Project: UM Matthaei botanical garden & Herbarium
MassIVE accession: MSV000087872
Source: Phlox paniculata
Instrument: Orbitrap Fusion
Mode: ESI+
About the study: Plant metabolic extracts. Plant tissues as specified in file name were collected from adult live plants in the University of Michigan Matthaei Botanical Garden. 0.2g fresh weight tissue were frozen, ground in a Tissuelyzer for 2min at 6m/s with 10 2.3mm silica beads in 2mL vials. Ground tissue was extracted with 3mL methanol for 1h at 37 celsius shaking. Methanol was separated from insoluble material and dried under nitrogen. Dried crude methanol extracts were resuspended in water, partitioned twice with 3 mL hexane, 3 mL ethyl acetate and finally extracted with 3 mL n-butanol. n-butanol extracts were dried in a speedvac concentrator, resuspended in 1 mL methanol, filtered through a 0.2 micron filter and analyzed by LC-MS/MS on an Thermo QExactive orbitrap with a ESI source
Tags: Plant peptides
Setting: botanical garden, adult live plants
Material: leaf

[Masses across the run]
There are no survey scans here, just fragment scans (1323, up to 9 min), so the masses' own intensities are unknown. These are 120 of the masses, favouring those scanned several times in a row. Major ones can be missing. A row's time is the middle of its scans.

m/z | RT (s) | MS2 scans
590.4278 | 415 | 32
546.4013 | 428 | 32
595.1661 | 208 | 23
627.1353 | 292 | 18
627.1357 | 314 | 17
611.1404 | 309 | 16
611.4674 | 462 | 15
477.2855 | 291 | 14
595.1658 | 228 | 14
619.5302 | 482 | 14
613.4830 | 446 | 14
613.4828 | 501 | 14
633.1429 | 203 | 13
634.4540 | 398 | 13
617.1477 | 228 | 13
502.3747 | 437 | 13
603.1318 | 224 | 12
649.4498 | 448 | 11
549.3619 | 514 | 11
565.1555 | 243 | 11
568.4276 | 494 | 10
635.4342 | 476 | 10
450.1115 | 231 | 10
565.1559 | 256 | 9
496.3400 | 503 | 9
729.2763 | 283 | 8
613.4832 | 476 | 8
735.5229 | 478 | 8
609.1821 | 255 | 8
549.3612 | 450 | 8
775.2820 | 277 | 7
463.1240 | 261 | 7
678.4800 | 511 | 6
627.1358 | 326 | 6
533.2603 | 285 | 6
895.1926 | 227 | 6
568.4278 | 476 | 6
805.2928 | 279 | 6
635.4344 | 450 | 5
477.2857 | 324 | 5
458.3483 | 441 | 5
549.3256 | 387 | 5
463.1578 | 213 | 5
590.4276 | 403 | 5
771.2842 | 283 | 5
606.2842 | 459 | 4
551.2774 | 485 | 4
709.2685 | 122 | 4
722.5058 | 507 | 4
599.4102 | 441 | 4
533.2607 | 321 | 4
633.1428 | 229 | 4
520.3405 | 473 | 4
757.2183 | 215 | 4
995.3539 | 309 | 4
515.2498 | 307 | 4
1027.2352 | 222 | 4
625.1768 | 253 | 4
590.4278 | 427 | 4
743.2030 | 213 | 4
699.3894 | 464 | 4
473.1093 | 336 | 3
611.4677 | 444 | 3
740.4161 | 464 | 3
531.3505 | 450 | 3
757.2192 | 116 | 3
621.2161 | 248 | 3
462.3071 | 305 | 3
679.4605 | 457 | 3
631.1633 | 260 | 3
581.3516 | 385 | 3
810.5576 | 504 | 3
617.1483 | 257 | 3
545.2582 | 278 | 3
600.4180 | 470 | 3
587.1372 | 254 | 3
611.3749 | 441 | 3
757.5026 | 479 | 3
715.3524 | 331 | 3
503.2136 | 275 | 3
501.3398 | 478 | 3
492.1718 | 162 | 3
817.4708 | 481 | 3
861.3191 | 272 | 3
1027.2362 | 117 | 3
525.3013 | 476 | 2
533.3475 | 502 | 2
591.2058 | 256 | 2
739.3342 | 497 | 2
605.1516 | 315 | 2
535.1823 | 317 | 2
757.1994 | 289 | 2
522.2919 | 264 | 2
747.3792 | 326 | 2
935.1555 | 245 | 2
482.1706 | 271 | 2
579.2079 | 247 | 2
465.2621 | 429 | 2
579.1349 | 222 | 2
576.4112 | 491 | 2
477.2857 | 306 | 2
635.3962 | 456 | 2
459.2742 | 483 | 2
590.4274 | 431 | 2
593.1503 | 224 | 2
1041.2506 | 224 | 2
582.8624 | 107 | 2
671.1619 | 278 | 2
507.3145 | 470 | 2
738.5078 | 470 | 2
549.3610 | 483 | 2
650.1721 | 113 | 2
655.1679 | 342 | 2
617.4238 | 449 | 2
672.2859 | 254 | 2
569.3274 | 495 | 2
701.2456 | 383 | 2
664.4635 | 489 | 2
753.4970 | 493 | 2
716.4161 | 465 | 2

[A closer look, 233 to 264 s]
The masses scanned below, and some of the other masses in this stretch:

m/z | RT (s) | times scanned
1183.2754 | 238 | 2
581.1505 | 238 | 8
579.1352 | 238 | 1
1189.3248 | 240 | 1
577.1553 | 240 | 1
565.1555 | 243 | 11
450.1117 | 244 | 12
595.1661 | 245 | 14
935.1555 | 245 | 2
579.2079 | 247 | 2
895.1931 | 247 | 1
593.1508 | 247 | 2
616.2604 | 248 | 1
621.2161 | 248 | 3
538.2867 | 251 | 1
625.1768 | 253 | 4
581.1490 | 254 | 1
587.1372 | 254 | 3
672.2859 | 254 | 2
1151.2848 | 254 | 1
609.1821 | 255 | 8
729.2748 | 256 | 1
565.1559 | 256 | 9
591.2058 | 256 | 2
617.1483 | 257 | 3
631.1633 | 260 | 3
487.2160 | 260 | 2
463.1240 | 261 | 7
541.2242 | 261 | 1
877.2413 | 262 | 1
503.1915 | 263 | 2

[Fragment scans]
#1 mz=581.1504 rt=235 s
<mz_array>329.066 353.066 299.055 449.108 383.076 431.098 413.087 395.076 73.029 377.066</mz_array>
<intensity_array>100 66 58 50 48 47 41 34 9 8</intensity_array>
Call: The ion is C26H29O15+. Class: Flavonoids.
Peak assignments:
- 449.108 C21H21O11+
- 431.098 C21H19O10+
- 413.087 C21H17O9+
- 383.076 C20H15O8+
- 353.066 C19H13O7+
- 329.066 C17H13O7+
- 299.055 C16H11O6+
- 73.029 C3H5O2+

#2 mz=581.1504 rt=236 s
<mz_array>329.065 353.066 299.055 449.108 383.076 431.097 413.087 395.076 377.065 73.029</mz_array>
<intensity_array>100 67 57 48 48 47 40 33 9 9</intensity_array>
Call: The ion is C26H29O15+. Class: Flavonoids.
Peak assignments:
- 449.108 C21H21O11+
- 431.097 C21H19O10+
- 413.087 C21H17O9+
- 383.076 C20H15O8+
- 353.066 C19H13O7+
- 329.065 C17H13O7+
- 299.055 C16H11O6+
- 73.029 C3H5O2+

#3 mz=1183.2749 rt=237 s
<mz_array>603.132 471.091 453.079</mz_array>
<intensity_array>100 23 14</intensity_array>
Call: The ion is C52H56NaO30+. Much of the strong signal is not assigned to this ion.

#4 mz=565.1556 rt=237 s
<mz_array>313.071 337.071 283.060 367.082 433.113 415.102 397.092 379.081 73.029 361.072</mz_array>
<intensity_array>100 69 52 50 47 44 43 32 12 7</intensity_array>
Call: Likely formula C26H28O14 ([M+H]+, ion C26H29O14+).
Possible structures for C26H28O14 [M+H]+ (probability):
- O=c1cc(-c2ccc(O)cc2)oc2c(C3OC(CO)C(O)C(O)C3OC3OCC(O)C(O)C3O)c(O)cc(O)c12, p=0.34
- Isovitexin 2''-O-arabinoside, O=c1cc(-c2ccc(O)cc2)oc2cc(O)c(C3OC(CO)C(O)C(O)C3OC3OCC(O)C(O)C3O)c(O)c12, p=0.13
- something else, p=0.53
Peak assignments:
- 433.113 C21H21O10+
- 415.102 C21H19O9+
- 397.092 C21H17O8+
- 367.082 C20H15O7+
- 337.071 C19H13O6+
- 313.071 C17H13O6+
- 283.060 C16H11O5+
- 73.029 C3H5O2+

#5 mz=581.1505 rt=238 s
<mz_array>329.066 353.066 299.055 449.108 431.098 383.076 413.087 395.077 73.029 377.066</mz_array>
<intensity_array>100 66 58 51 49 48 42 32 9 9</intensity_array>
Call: The ion is C26H29O15+. Class: Flavonoids.
Peak assignments:
- 449.108 C21H21O11+
- 431.098 C21H19O10+
- 413.087 C21H17O9+
- 383.076 C20H15O8+
- 353.066 C19H13O7+
- 329.066 C17H13O7+
- 299.055 C16H11O6+
- 73.029 C3H5O2+

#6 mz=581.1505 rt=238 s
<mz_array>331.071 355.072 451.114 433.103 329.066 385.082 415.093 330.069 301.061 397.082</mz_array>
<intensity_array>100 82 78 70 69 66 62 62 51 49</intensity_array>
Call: The ion is C26H29O15+.

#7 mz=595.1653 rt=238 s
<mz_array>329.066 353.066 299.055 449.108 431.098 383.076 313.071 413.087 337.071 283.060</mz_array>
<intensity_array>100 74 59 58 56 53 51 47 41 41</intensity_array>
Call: The ion is C27H31O15+.
Peak assignments:
- 449.108 C21H21O11+
- 431.098 C21H19O10+
- 413.087 C21H17O9+
- 383.076 C20H15O8+
- 353.066 C19H13O7+
- 337.071 C19H13O6+
- 329.066 C17H13O7+
- 313.071 C17H13O6+
- 299.055 C16H11O6+
- 283.060 C16H11O5+

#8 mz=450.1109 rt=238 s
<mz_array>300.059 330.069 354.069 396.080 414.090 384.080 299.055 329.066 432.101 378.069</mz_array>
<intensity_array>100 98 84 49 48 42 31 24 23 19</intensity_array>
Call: Precursor loses H2O to 432.101, 2 H2O to 414.090, 3 H2O to 396.080. Formula candidates: C21H21N3NaO5S+ 0.10. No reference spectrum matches.

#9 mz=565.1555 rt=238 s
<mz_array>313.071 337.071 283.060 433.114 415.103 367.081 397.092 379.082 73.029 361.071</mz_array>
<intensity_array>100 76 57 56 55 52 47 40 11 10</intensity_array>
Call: Likely formula C26H28O14 ([M+H]+, ion C26H29O14+).
Possible structures for C26H28O14 [M+H]+ (probability):
- O=c1cc(-c2ccc(O)cc2)oc2c(C3OC(CO)C(O)C(O)C3OC3OCC(O)C(O)C3O)c(O)cc(O)c12, p=0.34
- Isovitexin 2''-O-arabinoside, O=c1cc(-c2ccc(O)cc2)oc2cc(O)c(C3OC(CO)C(O)C(O)C3OC3OCC(O)C(O)C3O)c(O)c12, p=0.13
- something else, p=0.53
Peak assignments:
- 433.114 C21H21O10+
- 415.103 C21H19O9+
- 397.092 C21H17O8+
- 367.081 C20H15O7+
- 337.071 C19H13O6+
- 313.071 C17H13O6+
- 283.060 C16H11O5+
- 73.029 C3H5O2+

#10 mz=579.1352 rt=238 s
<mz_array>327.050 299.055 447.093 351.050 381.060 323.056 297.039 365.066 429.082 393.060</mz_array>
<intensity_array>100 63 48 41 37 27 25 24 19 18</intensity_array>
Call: Likely formula C26H26O15 ([M+H]+, ion C26H27O15+).
Peak assignments:
- 447.093 C21H19O11+
- 429.082 C21H17O10+
- 381.060 C20H13O8+
- 365.066 C20H13O7+
- 351.050 C19H11O7+
- 327.050 C17H11O7+
- 323.056 C18H11O6+
- 299.055 C16H11O6+
- 297.039 C16H9O6+

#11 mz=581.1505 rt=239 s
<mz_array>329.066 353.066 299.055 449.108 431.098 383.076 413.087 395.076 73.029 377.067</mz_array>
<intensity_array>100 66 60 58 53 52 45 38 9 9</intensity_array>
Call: The ion is C26H29O15+. Class: Flavonoids.
Peak assignments:
- 449.108 C21H21O11+
- 431.098 C21H19O10+
- 413.087 C21H17O9+
- 383.076 C20H15O8+
- 353.066 C19H13O7+
- 329.066 C17H13O7+
- 299.055 C16H11O6+
- 73.029 C3H5O2+

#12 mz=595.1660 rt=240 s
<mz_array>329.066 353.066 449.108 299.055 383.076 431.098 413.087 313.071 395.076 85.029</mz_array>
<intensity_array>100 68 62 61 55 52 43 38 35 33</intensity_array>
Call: The ion is C27H31O15+.
Peak assignments:
- 449.108 C21H21O11+
- 431.098 C21H19O10+
- 413.087 C21H17O9+
- 383.076 C20H15O8+
- 353.066 C19H13O7+
- 329.066 C17H13O7+
- 313.071 C17H13O6+
- 299.055 C16H11O6+
- 85.029 C4H5O2+

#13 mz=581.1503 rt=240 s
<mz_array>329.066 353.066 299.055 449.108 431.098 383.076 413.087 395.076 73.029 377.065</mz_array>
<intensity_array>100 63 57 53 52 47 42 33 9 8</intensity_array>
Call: The ion is C26H29O15+. Class: Flavonoids.
Peak assignments:
- 449.108 C21H21O11+
- 431.098 C21H19O10+
- 413.087 C21H17O9+
- 383.076 C20H15O8+
- 353.066 C19H13O7+
- 329.066 C17H13O7+
- 299.055 C16H11O6+
- 73.029 C3H5O2+

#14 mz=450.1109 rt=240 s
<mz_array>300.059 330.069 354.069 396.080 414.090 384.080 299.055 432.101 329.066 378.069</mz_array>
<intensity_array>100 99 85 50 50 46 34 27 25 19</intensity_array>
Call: Precursor ion composition C21H14F2N7O3+; no structure assigned.
Peak assignments:
- 432.101 C21H12F2N7O2+
- 414.090 C21H10F2N7O+
- 354.069 C18H10F2N3O3+

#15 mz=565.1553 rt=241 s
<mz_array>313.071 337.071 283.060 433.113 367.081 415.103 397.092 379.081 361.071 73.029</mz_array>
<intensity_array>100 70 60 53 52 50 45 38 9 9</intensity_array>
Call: Likely formula C26H28O14 ([M+H]+, ion C26H29O14+).
Possible structures for C26H28O14 [M+H]+ (probability):
- O=c1cc(-c2ccc(O)cc2)oc2c(C3OC(CO)C(O)C(O)C3OC3OCC(O)C(O)C3O)c(O)cc(O)c12, p=0.34
- Isovitexin 2''-O-arabinoside, O=c1cc(-c2ccc(O)cc2)oc2cc(O)c(C3OC(CO)C(O)C(O)C3OC3OCC(O)C(O)C3O)c(O)c12, p=0.13
- something else, p=0.53
Peak assignments:
- 433.113 C21H21O10+
- 415.103 C21H19O9+
- 397.092 C21H17O8+
- 367.081 C20H15O7+
- 337.071 C19H13O6+
- 313.071 C17H13O6+
- 283.060 C16H11O5+
- 73.029 C3H5O2+

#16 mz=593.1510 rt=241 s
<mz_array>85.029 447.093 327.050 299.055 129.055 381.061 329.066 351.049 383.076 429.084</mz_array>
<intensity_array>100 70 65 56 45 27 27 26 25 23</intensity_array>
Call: Likely formula C27H28O15 ([M+H]+, ion C27H29O15+).
Possible structures for C27H28O15 [M+H]+ (probability):
- CC1OC(O)(c2c(O)cc3oc(-c4ccc(O)c(O)c4)cc(=O)c3c2O)C(OC2OC(C)C(O)C(O)C2O)C(=O)C1O, p=0.07
- CC1OC(OC2C(c3c(O)cc4oc5oc6cc(O)ccc6c5c(=O)c4c3O)OC(CO)C(O)C2O)C(O)C(O)C1O (in silico), p=0.03
- something else, p=0.90
Peak assignments:
- 447.093 C21H19O11+
- 429.084 C21H17O10+
- 383.076 C20H15O8+
- 381.061 C20H13O8+
- 351.049 C19H11O7+
- 329.066 C17H13O7+
- 327.050 C17H11O7+
- 299.055 C16H11O6+
- 129.055 C6H9O3+
- 85.029 C4H5O2+

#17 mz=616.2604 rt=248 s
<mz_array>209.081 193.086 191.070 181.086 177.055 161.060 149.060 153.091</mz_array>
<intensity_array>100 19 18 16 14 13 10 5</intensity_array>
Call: Tentatively COc1cc(C=CCO)cc(OC)c1OC(CO)C(O)c1cc(OC)c(OC2OC(CO)C(O)C(O)C2O)c(OC)c1 or a related isomer (C28H38O14, [M+NH4]+). Class: Lignan glycosides.
Possible structures for C28H38O14 [M+NH4]+ (probability):
- COc1cc(C=CCO)cc(OC)c1OC(CO)C(O)c1cc(OC)c(OC2OC(CO)C(O)C(O)C2O)c(OC)c1, p=0.11
- COc1cc(C(O)C(COC2OC(CO)C(O)C(O)C2O)Oc2c(OC)cc(C=CCO)cc2OC)cc(OC)c1O, p=0.09
- COc1cc(C(O)C(CO)Oc2c(OC)cc(C=CCOC3OC(CO)C(O)C(O)C3O)cc2OC)cc(OC)c1O, p=0.04
- COc1cc(C(O)C(COC2C(O)OC(CO)C(O)C2O)Oc2c(OC)cc(C=CCO)cc2OC)cc(OC)c1O, p=0.03
- something else, p=0.73
Peak assignments:
- 209.081 C11H13O4+
- 193.086 C11H13O3+
- 191.070 C11H11O3+
- 181.086 C10H13O3+
- 177.055 C10H9O3+
- 161.060 C10H9O2+
- 153.091 C9H13O2+
- 149.060 C9H9O2+

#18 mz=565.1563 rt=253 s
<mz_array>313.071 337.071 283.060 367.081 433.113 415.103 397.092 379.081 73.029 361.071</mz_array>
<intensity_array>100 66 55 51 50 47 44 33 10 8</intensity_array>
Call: Likely formula C26H28O14 ([M+H]+, ion C26H29O14+).
Possible structures for C26H28O14 [M+H]+ (probability):
- O=c1cc(-c2ccc(O)cc2)oc2c(C3OC(CO)C(O)C(O)C3OC3OCC(O)C(O)C3O)c(O)cc(O)c12, p=0.34
- Isovitexin 2''-O-arabinoside, O=c1cc(-c2ccc(O)cc2)oc2cc(O)c(C3OC(CO)C(O)C(O)C3OC3OCC(O)C(O)C3O)c(O)c12, p=0.13
- something else, p=0.53
Peak assignments:
- 433.113 C21H21O10+
- 415.103 C21H19O9+
- 397.092 C21H17O8+
- 367.081 C20H15O7+
- 337.071 C19H13O6+
- 313.071 C17H13O6+
- 283.060 C16H11O5+
- 73.029 C3H5O2+

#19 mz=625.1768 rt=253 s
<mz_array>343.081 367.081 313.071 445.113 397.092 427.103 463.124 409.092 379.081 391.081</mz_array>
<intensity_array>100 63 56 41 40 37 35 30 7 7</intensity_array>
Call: The ion is C28H33O16+. Class: Flavonoids.
Peak assignments:
- 463.124 C22H23O11+
- 445.113 C22H21O10+
- 427.103 C22H19O9+
- 397.092 C21H17O8+
- 367.081 C20H15O7+
- 343.081 C18H15O7+
- 313.071 C17H13O6+

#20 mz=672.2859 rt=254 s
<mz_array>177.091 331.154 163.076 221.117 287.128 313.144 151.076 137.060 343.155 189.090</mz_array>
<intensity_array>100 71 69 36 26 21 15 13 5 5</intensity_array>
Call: Likely formula C31H42O15 ([M+NH4]+, ion C31H46NO15+). Class: 2-arylbenzofuran flavonoids.
Possible structures for C31H42O15 [M+NH4]+ (probability):
- COc1cc(C2Oc3c(OC)cc(CCCO)cc3C2COC2OC(COC3OCC(O)(CO)C3O)C(O)C(O)C2O)ccc1O, p=0.08
- COc1cc(C2Oc3c(OC)cc(CCCO)cc3C2COC2OC(COC3OCC(O)C(O)C3O)C(O)C(O)C2O)ccc1O (in silico), p=0.05
- something else, p=0.87
Peak assignments:
- 343.155 C20H23O5+
- 331.154 C19H23O5+
- 313.144 C19H21O4+
- 287.128 C17H19O4+
- 221.117 C13H17O3+
- 189.090 C12H13O2+
- 177.091 C11H13O2+
- 163.076 C10H11O2+
- 151.076 C9H11O2+
- 137.060 C8H9O2+

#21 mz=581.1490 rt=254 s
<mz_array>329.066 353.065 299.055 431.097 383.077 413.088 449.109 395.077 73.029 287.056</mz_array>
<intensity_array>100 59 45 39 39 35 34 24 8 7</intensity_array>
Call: The ion is C26H29O15+. Class: Flavonoids.
Peak assignments:
- 449.109 C21H21O11+
- 431.097 C21H19O10+
- 413.088 C21H17O9+
- 383.077 C20H15O8+
- 353.065 C19H13O7+
- 329.066 C17H13O7+
- 299.055 C16H11O6+
- 287.056 C15H11O6+
- 73.029 C3H5O2+

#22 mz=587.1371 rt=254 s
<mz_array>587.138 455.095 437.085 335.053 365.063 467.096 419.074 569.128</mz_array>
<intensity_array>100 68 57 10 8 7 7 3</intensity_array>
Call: Comes out with scan 18, and together they fit one molecule, C26H28O14, as [M+H]+ there and [M+Na]+ here. Formula C26H28O14, ion [M+Na]+. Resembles Isovitexin 2''-O-arabinoside (O=c1cc(-c2ccc(O)cc2)oc2cc(O)c(C3OC(CO)C(O)C(O)C3OC3OCC(O)C(O)C3O)c(O)c12) but not peak for peak; possibly an isomer. (Phenylpropanoids and polyketides / Flavonoids).
Peak assignments:
- 587.138 C26H28NaO14+ (precursor)
- 569.128 C26H26NaO13+
- 455.095 C21H20NaO10+
- 419.074 C21H16NaO8+
- 365.063 C18H14NaO7+
- 335.053 C17H12NaO6+

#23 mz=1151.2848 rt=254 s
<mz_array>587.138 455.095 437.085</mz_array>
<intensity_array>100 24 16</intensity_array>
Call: Comes out with scan 22, and the two masses fit one molecule, C26H28O14, as [M+Na]+ there and [2M+Na]+ here. The ion is then C52H56NaO28+.

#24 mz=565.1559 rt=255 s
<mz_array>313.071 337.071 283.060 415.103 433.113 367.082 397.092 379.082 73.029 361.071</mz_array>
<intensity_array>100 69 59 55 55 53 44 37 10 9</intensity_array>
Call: Elutes with scan 22, and together they fit one molecule, C26H28O14, as [M+Na]+ there and [M+H]+ here. That would make the ion C26H29O14+.
Possible structures for C26H28O14 [M+H]+ (probability):
- O=c1cc(-c2ccc(O)cc2)oc2c(C3OC(CO)C(O)C(O)C3OC3OCC(O)C(O)C3O)c(O)cc(O)c12, p=0.34
- Isovitexin 2''-O-arabinoside, O=c1cc(-c2ccc(O)cc2)oc2cc(O)c(C3OC(CO)C(O)C(O)C3OC3OCC(O)C(O)C3O)c(O)c12, p=0.13
- something else, p=0.53
Peak assignments:
- 433.113 C21H21O10+
- 415.103 C21H19O9+
- 397.092 C21H17O8+
- 367.082 C20H15O7+
- 337.071 C19H13O6+
- 313.071 C17H13O6+
- 283.060 C16H11O5+
- 73.029 C3H5O2+

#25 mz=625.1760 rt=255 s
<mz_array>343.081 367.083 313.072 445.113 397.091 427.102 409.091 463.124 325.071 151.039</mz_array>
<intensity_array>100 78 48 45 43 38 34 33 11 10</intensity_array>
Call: The ion is C28H33O16+. Class: Flavonoids.
Peak assignments:
- 463.124 C22H23O11+
- 445.113 C22H21O10+
- 427.102 C22H19O9+
- 397.091 C21H17O8+
- 367.083 C20H15O7+
- 343.081 C18H15O7+
- 325.071 C18H13O6+
- 313.072 C17H13O6+
- 151.039 C8H7O3+

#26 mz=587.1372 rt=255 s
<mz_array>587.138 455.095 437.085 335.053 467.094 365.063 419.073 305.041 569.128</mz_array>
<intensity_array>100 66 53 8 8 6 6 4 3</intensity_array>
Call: Elutes with scan 18, and together they fit one molecule, C26H28O14, as [M+H]+ there and [M+Na]+ here. Formula C26H28O14, ion [M+Na]+. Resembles Isovitexin 2''-O-arabinoside (O=c1cc(-c2ccc(O)cc2)oc2cc(O)c(C3OC(CO)C(O)C(O)C3OC3OCC(O)C(O)C3O)c(O)c12) but not peak for peak; possibly an isomer. Class: Flavonoids.
Peak assignments:
- 587.138 C26H28NaO14+ (precursor)
- 569.128 C26H26NaO13+
- 467.094 C22H20NaO10+
- 455.095 C21H20NaO10+
- 419.073 C21H16NaO8+
- 365.063 C18H14NaO7+
- 335.053 C17H12NaO6+
- 305.041 C16H10NaO5+

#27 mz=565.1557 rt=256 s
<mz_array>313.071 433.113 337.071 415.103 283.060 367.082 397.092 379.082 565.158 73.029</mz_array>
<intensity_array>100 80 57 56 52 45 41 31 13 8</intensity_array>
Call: Appears at about the same time as scan 22, and together they fit one molecule, C26H28O14, as [M+Na]+ there and [M+H]+ here. That would make the ion C26H29O14+.
Possible structures for C26H28O14 [M+H]+ (probability):
- O=c1cc(-c2ccc(O)cc2)oc2c(C3OC(CO)C(O)C(O)C3OC3OCC(O)C(O)C3O)c(O)cc(O)c12, p=0.34
- Isovitexin 2''-O-arabinoside, O=c1cc(-c2ccc(O)cc2)oc2cc(O)c(C3OC(CO)C(O)C(O)C3OC3OCC(O)C(O)C3O)c(O)c12, p=0.13
- something else, p=0.53
Peak assignments:
- 565.158 C26H29O14+ (precursor)
- 433.113 C21H21O10+
- 415.103 C21H19O9+
- 397.092 C21H17O8+
- 367.082 C20H15O7+
- 337.071 C19H13O6+
- 313.071 C17H13O6+
- 283.060 C16H11O5+
- 73.029 C3H5O2+

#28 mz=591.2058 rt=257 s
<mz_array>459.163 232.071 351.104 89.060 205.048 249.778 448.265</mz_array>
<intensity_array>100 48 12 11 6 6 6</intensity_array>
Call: Likely formula C27H36O13 ([M+Na]+, ion C27H36NaO13+).
Possible structures for C27H36O13 [M+Na]+ (probability):
- COc1cc(C=CCO)cc(OC)c1OC(CO)C(O)c1cc(OC)c(OC2OCC(O)C(O)C2O)c(OC)c1 (in silico), p=0.11
- something else, p=0.89
Peak assignments:
- 459.163 C22H28NaO9+
- 351.104 C15H20NaO8+
- 232.071 C11H13NaO4+•
- 205.048 C9H10NaO4+
- 89.060 C4H9O2+

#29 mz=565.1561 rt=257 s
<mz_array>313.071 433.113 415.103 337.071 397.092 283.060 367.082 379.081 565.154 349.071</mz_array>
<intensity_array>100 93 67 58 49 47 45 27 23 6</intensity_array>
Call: Comes out with scan 22, and the two masses fit one molecule, C26H28O14, as [M+Na]+ there and [M+H]+ here. That would make the ion C26H29O14+.
Possible structures for C26H28O14 [M+H]+ (probability):
- O=c1cc(-c2ccc(O)cc2)oc2c(C3OC(CO)C(O)C(O)C3OC3OCC(O)C(O)C3O)c(O)cc(O)c12, p=0.34
- Isovitexin 2''-O-arabinoside, O=c1cc(-c2ccc(O)cc2)oc2cc(O)c(C3OC(CO)C(O)C(O)C3OC3OCC(O)C(O)C3O)c(O)c12, p=0.13
- something else, p=0.53
Peak assignments:
- 565.154 C26H29O14+ (precursor)
- 433.113 C21H21O10+
- 415.103 C21H19O9+
- 397.092 C21H17O8+
- 367.082 C20H15O7+
- 337.071 C19H13O6+
- 313.071 C17H13O6+
- 283.060 C16H11O5+

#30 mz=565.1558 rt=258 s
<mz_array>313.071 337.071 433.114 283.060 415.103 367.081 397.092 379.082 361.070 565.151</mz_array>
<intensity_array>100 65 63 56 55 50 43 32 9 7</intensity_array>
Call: Comes out with scan 22, and together they fit one molecule, C26H28O14, as [M+Na]+ there and [M+H]+ here. The ion is then C26H29O14+.
Possible structures for C26H28O14 [M+H]+ (probability):
- O=c1cc(-c2ccc(O)cc2)oc2c(C3OC(CO)C(O)C(O)C3OC3OCC(O)C(O)C3O)c(O)cc(O)c12, p=0.34
- Isovitexin 2''-O-arabinoside, O=c1cc(-c2ccc(O)cc2)oc2cc(O)c(C3OC(CO)C(O)C(O)C3OC3OCC(O)C(O)C3O)c(O)c12, p=0.13
- something else, p=0.53
Peak assignments:
- 565.151 C26H29O14+ (precursor)
- 433.114 C21H21O10+
- 415.103 C21H19O9+
- 397.092 C21H17O8+
- 367.081 C20H15O7+
- 337.071 C19H13O6+
- 313.071 C17H13O6+
- 283.060 C16H11O5+

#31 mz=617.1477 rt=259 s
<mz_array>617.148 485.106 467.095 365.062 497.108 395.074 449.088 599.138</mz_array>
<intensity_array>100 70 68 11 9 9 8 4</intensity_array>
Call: Tentatively 2''-O-arabinopyranosylisoscoparin, COc1cc(-c2cc(=O)c3c(O)c(C4OC(CO)C(O)C(O)C4OC4OCC(O)C(O)C4O)c(O)cc3o2)ccc1O or a related isomer (C27H30O15, [M+Na]+). Class: Flavonoids.
Peak assignments:
- 617.148 C27H30NaO15+ (precursor)
- 599.138 C27H28NaO14+
- 485.106 C22H22NaO11+
- 467.095 C22H20NaO10+
- 449.088 C24H17O9+
- 395.074 C19H16NaO8+
- 365.062 C18H14NaO7+

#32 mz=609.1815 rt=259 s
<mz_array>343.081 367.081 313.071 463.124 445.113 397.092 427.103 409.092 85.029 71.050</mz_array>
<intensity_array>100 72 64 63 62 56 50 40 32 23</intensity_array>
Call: Tentatively COc1cc(-c2cc(=O)c3c(O)c(C4OC(CO)C(O)C(O)C4OC4OC(C)C(O)C(O)C4O)c(O)cc3o2)ccc1O or a related isomer (C28H32O15, [M+H]+). Class: Flavonoids.
Possible structures for C28H32O15 [M+H]+ (probability):
- COc1cc(-c2cc(=O)c3c(O)c(C4OC(CO)C(O)C(O)C4OC4OC(C)C(O)C(O)C4O)c(O)cc3o2)ccc1O, p=0.08
- COc1ccc(-c2cc(=O)c3c(O)c(C4OC(CO)C(O)C(O)C4OC4OC(C)C(O)C(O)C4O)c(O)cc3o2)cc1O (in silico), p=0.05
- COc1cc2oc(-c3ccc(O)c(O)c3)cc(=O)c2c(O)c1C1OC(CO)C(O)C(O)C1OC1OC(C)C(O)C(O)C1O, p=0.03
- something else, p=0.84
Peak assignments:
- 463.124 C22H23O11+
- 445.113 C22H21O10+
- 427.103 C22H19O9+
- 397.092 C21H17O8+
- 367.081 C20H15O7+
- 343.081 C18H15O7+
- 313.071 C17H13O6+
- 85.029 C4H5O2+
- 71.050 C4H7O+

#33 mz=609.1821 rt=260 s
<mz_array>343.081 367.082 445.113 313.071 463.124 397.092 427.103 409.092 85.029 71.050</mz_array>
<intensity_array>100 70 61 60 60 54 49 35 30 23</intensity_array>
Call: Tentatively COc1cc(-c2cc(=O)c3c(O)c(C4OC(CO)C(O)C(O)C4OC4OC(C)C(O)C(O)C4O)c(O)cc3o2)ccc1O or a related isomer (C28H32O15, [M+H]+). Class: Flavonoids.
Possible structures for C28H32O15 [M+H]+ (probability):
- COc1cc(-c2cc(=O)c3c(O)c(C4OC(CO)C(O)C(O)C4OC4OC(C)C(O)C(O)C4O)c(O)cc3o2)ccc1O, p=0.08
- COc1ccc(-c2cc(=O)c3c(O)c(C4OC(CO)C(O)C(O)C4OC4OC(C)C(O)C(O)C4O)c(O)cc3o2)cc1O (in silico), p=0.05
- COc1cc2oc(-c3ccc(O)c(O)c3)cc(=O)c2c(O)c1C1OC(CO)C(O)C(O)C1OC1OC(C)C(O)C(O)C1O, p=0.03
- something else, p=0.84
Peak assignments:
- 463.124 C22H23O11+
- 445.113 C22H21O10+
- 427.103 C22H19O9+
- 397.092 C21H17O8+
- 367.082 C20H15O7+
- 343.081 C18H15O7+
- 313.071 C17H13O6+
- 85.029 C4H5O2+
- 71.050 C4H7O+

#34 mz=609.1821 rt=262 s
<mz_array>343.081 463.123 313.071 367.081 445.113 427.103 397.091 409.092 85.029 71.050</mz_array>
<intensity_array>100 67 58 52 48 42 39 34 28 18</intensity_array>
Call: Tentatively COc1cc(-c2cc(=O)c3c(O)c(C4OC(CO)C(O)C(O)C4OC4OC(C)C(O)C(O)C4O)c(O)cc3o2)ccc1O or a related isomer (C28H32O15, [M+H]+). Class: Flavonoids.
Possible structures for C28H32O15 [M+H]+ (probability):
- COc1cc(-c2cc(=O)c3c(O)c(C4OC(CO)C(O)C(O)C4OC4OC(C)C(O)C(O)C4O)c(O)cc3o2)ccc1O, p=0.08
- COc1ccc(-c2cc(=O)c3c(O)c(C4OC(CO)C(O)C(O)C4OC4OC(C)C(O)C(O)C4O)c(O)cc3o2)cc1O (in silico), p=0.05
- COc1cc2oc(-c3ccc(O)c(O)c3)cc(=O)c2c(O)c1C1OC(CO)C(O)C(O)C1OC1OC(C)C(O)C(O)C1O, p=0.03
- something else, p=0.84
Peak assignments:
- 463.123 C22H23O11+
- 445.113 C22H21O10+
- 427.103 C22H19O9+
- 397.091 C21H17O8+
- 367.081 C20H15O7+
- 343.081 C18H15O7+
- 313.071 C17H13O6+
- 85.029 C4H5O2+
- 71.050 C4H7O+

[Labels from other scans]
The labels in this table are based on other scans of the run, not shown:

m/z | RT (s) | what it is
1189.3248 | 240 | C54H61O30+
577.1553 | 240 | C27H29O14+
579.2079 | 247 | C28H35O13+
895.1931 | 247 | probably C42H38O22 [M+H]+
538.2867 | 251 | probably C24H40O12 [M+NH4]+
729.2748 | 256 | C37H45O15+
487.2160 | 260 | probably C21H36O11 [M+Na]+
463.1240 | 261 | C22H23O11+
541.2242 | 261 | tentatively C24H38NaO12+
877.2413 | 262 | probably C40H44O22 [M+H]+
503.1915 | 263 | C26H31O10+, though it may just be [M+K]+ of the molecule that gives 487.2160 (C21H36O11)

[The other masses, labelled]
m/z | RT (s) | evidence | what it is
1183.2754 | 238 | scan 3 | probably C52H56NaO30+ (the spectrum may be mixed)
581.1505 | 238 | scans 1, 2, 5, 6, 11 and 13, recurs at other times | C26H29O15+ (perhaps background, or a peak's tail)
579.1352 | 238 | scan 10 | probably C26H26O15 [M+H]+
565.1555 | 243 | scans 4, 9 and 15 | probably C26H28O14 [M+H]+
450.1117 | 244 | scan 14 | C21H14F2N7O3+
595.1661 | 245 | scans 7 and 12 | C27H31O15+
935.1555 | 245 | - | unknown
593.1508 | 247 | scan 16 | probably C27H28O15 [M+H]+
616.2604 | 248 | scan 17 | tentatively COc1cc(C=CCO)cc(OC)c1OC(CO)C(O)c1cc(OC)c(OC2OC(CO)C(O)C(O)C2O)c(OC)c1 or an isomer, C28H38O14 [M+NH4]+
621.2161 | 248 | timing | probably [M+Na]+ of the molecule that gives 616.2604 (C28H38O14)
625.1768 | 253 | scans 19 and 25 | C28H33O16+
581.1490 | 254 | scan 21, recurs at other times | C26H29O15+ (perhaps background, or a peak's tail)
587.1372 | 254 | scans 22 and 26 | tentatively Isovitexin 2''-O-arabinoside or an isomer, C26H28O14 [M+Na]+
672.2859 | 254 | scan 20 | probably C31H42O15 [M+NH4]+
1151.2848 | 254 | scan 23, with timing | probably [2M+Na]+ of the molecule that gives 587.1372 (tentatively Isovitexin 2''-O-arabinoside or an isomer)
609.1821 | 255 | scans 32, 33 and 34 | tentatively COc1cc(-c2cc(=O)c3c(O)c(C4OC(CO)C(O)C(O)C4OC4OC(C)C(O)C(O)C4O)c(O)cc3o2)ccc1O or an isomer, C28H32O15 [M+H]+
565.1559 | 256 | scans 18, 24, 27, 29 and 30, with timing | probably [M+H]+ of the molecule that gives 587.1372 (tentatively Isovitexin 2''-O-arabinoside or an isomer)
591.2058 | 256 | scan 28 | probably C27H36O13 [M+Na]+
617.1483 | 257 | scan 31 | tentatively 2''-O-arabinopyranosylisoscoparin or an isomer, C27H30O15 [M+Na]+
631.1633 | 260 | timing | probably [M+Na]+ of the molecule that gives 609.1821 (C28H32O15)

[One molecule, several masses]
- At 248 s, 2 masses probably come from one molecule, tentatively COc1cc(C=CCO)cc(OC)c1OC(CO)C(O)c1cc(OC)c(OC2OC(CO)C(O)C(O)C2O)c(OC)c1 or an isomer (C28H38O14): 616.2604 [M+NH4]+ and 621.2161 [M+Na]+.
- At 254 s, 3 masses probably come from one molecule, tentatively Isovitexin 2''-O-arabinoside or an isomer (C26H28O14): 587.1372 [M+Na]+, 565.1559 [M+H]+ and 1151.2848 [2M+Na]+.
- At 255 s, 2 masses probably come from one molecule, tentatively COc1cc(-c2cc(=O)c3c(O)c(C4OC(CO)C(O)C(O)C4OC4OC(C)C(O)C(O)C4O)c(O)cc3o2)ccc1O or an isomer (C28H32O15): 609.1821 [M+H]+ and 631.1633 [M+Na]+.